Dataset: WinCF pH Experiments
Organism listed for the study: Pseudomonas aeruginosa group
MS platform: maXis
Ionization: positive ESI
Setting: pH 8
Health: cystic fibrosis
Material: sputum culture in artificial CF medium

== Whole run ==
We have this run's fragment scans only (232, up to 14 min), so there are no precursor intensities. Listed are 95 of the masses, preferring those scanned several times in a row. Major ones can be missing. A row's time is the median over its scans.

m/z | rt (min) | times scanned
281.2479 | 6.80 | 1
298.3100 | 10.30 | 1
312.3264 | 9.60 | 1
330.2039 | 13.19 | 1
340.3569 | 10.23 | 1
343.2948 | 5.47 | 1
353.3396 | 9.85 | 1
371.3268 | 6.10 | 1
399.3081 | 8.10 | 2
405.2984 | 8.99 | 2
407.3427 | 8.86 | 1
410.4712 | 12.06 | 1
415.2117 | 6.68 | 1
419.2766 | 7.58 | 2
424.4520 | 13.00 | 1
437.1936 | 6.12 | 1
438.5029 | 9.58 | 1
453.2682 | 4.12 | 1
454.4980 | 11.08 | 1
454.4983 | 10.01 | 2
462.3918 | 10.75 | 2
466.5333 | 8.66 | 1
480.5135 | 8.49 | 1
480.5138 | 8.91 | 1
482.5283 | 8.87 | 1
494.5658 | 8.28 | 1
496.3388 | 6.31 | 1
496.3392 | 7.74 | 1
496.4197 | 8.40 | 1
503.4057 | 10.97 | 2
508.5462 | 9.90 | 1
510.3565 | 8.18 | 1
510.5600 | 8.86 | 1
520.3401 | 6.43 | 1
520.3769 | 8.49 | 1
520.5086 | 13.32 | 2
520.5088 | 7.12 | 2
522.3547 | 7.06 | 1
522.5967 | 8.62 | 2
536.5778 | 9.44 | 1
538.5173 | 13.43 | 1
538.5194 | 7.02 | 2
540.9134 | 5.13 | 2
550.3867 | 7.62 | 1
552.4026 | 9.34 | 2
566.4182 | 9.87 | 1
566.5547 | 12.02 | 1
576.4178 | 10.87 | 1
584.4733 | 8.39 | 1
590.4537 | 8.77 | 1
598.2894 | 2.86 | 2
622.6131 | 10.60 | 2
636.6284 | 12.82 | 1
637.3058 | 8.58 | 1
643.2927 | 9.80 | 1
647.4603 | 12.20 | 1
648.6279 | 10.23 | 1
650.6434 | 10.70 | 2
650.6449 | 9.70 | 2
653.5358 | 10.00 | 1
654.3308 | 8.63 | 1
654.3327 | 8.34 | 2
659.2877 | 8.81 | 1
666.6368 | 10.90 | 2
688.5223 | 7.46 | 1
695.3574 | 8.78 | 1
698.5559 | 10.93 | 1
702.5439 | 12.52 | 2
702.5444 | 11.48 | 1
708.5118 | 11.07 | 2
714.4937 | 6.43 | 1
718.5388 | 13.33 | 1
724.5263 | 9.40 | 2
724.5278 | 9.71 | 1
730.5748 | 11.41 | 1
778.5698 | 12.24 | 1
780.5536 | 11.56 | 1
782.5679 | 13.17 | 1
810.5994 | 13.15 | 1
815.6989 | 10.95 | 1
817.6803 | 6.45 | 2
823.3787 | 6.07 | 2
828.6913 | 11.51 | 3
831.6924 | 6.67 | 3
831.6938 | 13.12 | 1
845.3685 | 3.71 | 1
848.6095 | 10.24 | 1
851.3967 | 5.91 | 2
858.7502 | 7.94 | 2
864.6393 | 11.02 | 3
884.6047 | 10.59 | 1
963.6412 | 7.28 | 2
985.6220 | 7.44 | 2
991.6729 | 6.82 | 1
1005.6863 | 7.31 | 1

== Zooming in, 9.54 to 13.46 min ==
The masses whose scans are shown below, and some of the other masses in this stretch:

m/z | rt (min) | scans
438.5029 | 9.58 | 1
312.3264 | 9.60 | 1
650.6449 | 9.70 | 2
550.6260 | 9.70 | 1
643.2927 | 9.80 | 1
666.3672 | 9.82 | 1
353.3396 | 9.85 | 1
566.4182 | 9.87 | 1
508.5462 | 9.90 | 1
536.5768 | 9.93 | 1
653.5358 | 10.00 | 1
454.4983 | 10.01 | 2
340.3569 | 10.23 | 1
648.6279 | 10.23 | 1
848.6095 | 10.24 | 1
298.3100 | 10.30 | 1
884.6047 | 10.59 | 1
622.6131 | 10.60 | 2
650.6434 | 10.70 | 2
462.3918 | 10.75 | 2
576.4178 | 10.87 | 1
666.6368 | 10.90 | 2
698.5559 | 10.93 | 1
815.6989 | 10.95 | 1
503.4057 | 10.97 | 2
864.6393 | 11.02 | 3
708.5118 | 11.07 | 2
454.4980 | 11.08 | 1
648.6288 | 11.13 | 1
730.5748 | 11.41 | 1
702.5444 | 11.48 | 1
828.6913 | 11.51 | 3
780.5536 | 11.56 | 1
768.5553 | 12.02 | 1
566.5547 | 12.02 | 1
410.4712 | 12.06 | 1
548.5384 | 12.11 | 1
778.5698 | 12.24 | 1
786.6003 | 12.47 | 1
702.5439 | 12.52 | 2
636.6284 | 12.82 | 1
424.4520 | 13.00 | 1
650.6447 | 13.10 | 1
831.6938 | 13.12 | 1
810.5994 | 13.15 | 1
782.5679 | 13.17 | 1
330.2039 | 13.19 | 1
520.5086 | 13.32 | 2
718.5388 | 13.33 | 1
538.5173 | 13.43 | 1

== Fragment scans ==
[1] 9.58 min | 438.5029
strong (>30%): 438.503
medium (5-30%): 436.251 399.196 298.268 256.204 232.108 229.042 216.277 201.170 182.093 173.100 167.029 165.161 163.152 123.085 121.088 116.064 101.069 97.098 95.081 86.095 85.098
Tentative composition C30H64N+.

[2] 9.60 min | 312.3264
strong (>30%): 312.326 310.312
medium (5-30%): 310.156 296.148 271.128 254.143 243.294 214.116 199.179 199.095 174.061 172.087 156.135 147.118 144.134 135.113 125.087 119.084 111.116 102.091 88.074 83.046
Tentative composition C20H42NO+.

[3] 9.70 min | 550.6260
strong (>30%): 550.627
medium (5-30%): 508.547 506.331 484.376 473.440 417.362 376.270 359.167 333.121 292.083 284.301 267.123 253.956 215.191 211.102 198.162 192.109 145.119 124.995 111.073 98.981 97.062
Tentative composition C38H80N+. A better scan would help confirm this. Some main peaks are unassigned, so the spectrum may be mixed.

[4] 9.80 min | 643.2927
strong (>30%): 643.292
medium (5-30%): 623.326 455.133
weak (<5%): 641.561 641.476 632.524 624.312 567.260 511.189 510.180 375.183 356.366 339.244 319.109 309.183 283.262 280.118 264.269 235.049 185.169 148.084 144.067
Tentative composition C33H50NaO7P2+. Another ion of the same compound would help confirm this.

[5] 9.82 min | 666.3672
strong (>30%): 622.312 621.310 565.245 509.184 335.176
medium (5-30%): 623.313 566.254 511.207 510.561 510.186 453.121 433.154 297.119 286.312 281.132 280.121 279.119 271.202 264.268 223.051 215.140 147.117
Precursor loses C2H7N to 621.310. Small ions: 147.117 C11H15+. No confident formula. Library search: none.

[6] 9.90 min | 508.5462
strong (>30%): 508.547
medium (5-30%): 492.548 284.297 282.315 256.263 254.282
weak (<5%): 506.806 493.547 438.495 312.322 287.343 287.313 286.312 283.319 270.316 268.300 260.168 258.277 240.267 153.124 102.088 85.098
Tentative composition C34H70NO+. (p = 0.58).
Ranked candidates for C34H69NO [M+H]+: N-octadecylhexadecanamide, CCCCCCCCCCCCCCCCCCNC(=O)CCCCCCCCCCCCCCC, p=37%; N-hexadecyloctadecanamide, CCCCCCCCCCCCCCCCCC(=O)NCCCCCCCCCCCCCCCC, p=6%; none of these, p=57%

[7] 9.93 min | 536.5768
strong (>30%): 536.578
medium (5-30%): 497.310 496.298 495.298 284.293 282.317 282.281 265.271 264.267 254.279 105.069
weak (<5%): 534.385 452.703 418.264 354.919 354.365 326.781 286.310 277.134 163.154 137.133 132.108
Tentative composition C36H74NO+. A better scan would help confirm this.

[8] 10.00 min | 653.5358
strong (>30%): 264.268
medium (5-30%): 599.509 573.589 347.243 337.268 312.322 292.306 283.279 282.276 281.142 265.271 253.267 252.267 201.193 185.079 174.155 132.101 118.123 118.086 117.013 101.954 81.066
Tentative composition C39H73O7+. A better scan would help confirm this. Some main peaks are unassigned, so the spectrum may be mixed.

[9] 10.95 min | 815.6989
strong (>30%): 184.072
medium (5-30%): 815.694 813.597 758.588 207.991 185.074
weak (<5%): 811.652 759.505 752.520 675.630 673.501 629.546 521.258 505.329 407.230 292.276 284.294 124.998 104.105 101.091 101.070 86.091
Level 3: SM 42:1;O2 | C47H95N2O6P | [M+H]+.

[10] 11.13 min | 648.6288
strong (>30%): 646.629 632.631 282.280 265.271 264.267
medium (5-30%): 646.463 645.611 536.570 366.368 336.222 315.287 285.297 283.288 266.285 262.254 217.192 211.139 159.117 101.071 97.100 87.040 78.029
[M+H]+ of Cer 18:1;O2/24:1, C42H81NO3 (rule-based lipid annotation).

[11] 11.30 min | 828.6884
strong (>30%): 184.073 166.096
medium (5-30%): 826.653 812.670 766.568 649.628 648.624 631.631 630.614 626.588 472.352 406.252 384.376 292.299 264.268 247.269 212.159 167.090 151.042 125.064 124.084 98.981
ether phosphatidylcholine; PC O-40:2; C48H94NO7P; [M+H]+.

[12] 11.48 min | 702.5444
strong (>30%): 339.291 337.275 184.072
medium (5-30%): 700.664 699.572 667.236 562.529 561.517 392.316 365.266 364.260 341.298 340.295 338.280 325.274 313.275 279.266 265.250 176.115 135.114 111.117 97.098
Ion formula C39H77NO7P+; adduct and structure open. (p = 0.98)

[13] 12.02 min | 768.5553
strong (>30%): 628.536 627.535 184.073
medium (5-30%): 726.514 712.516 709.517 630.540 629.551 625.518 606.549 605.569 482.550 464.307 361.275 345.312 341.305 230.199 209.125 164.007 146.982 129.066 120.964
Ion formula C43H79NO8P+; adduct and structure open. (p = 0.99)

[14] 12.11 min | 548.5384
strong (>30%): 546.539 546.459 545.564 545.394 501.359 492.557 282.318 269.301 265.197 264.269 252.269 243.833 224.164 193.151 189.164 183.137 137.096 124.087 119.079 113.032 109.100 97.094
[M+H-H2O]+ of Cer 18:1;O2/18:0, C36H71NO3 (rule-based lipid annotation).

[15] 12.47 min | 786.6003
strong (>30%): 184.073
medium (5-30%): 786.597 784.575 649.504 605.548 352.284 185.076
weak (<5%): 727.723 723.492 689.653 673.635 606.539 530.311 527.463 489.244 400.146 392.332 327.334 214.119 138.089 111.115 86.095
Ion formula C44H85NO8P+; adduct and structure open. (p = 0.99) Likely class: Glycerophospholipids.

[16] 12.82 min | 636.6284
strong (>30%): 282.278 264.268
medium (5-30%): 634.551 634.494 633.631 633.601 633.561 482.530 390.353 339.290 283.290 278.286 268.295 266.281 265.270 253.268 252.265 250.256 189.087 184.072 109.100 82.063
Level 3: Cer 18:1;O2/23:0 | C41H81NO3 | [M+H]+.

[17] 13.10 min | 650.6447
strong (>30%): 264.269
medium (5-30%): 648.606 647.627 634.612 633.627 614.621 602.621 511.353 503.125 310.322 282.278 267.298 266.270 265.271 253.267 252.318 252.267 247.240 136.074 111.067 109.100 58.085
The fragments point to ceramide: Cer 18:1;O2/24:0, C42H83NO3, [M+H]+.

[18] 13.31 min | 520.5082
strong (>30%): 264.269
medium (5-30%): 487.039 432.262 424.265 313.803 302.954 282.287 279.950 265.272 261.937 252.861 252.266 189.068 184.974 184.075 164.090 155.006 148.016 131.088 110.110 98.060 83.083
The fragments point to ceramide: Cer 18:1;O2/16:0, C34H67NO3, [M+H-H2O]+.

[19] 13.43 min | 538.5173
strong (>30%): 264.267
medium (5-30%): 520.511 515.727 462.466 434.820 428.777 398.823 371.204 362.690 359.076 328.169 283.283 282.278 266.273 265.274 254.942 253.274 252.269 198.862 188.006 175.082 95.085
ceramide; Cer 18:1;O2/16:0; C34H67NO3; [M+H]+.

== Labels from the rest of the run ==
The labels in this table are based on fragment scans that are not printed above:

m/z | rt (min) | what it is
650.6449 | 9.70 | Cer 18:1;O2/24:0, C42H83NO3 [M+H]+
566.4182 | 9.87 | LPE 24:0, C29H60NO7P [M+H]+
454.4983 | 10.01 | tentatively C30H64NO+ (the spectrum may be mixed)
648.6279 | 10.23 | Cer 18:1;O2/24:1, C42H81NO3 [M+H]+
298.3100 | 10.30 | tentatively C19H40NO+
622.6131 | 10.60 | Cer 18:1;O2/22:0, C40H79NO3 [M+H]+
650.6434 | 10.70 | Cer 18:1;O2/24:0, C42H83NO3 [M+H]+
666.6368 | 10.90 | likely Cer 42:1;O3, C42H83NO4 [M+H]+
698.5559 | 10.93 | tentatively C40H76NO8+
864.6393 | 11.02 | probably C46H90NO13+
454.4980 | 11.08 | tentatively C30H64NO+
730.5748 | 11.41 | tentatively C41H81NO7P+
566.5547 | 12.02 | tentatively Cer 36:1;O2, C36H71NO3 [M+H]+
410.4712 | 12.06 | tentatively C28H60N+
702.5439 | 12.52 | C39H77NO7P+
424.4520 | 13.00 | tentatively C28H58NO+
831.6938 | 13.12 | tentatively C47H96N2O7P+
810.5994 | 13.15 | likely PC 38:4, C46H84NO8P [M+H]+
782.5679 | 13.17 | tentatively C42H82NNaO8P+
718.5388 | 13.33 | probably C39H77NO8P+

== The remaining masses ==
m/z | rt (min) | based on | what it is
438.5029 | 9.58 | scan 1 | tentatively C30H64N+
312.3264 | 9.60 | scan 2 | tentatively C20H42NO+
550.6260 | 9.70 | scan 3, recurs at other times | tentatively C38H80N+ (the spectrum may be mixed) (perhaps background, or a peak's tail)
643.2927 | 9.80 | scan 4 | tentatively C33H50NaO7P2+
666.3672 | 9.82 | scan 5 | unknown
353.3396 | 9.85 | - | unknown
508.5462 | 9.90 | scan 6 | tentatively C34H70NO+
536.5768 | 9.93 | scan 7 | tentatively C36H74NO+
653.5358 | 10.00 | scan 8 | tentatively C39H73O7+ (the spectrum may be mixed)
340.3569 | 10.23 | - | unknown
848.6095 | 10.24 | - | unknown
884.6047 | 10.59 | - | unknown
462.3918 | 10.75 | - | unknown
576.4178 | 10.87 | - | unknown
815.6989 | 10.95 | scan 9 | SM 42:1;O2, C47H95N2O6P [M+H]+
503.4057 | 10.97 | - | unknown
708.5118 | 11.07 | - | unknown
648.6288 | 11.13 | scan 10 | Cer 18:1;O2/24:1, C42H81NO3 [M+H]+
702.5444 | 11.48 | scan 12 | C39H77NO7P+
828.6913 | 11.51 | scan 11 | PC O-40:2, C48H94NO7P [M+H]+
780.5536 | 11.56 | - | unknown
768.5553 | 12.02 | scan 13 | C43H79NO8P+
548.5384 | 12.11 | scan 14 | Cer 18:1;O2/18:0, C36H71NO3 [M+H-H2O]+
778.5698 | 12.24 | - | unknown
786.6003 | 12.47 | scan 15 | C44H85NO8P+
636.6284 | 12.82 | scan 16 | Cer 18:1;O2/23:0, C41H81NO3 [M+H]+
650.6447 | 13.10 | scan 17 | Cer 18:1;O2/24:0, C42H83NO3 [M+H]+
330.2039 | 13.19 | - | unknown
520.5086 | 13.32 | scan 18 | Cer 18:1;O2/16:0, C34H67NO3 [M+H-H2O]+
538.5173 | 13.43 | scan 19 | Cer 18:1;O2/16:0, C34H67NO3 [M+H]+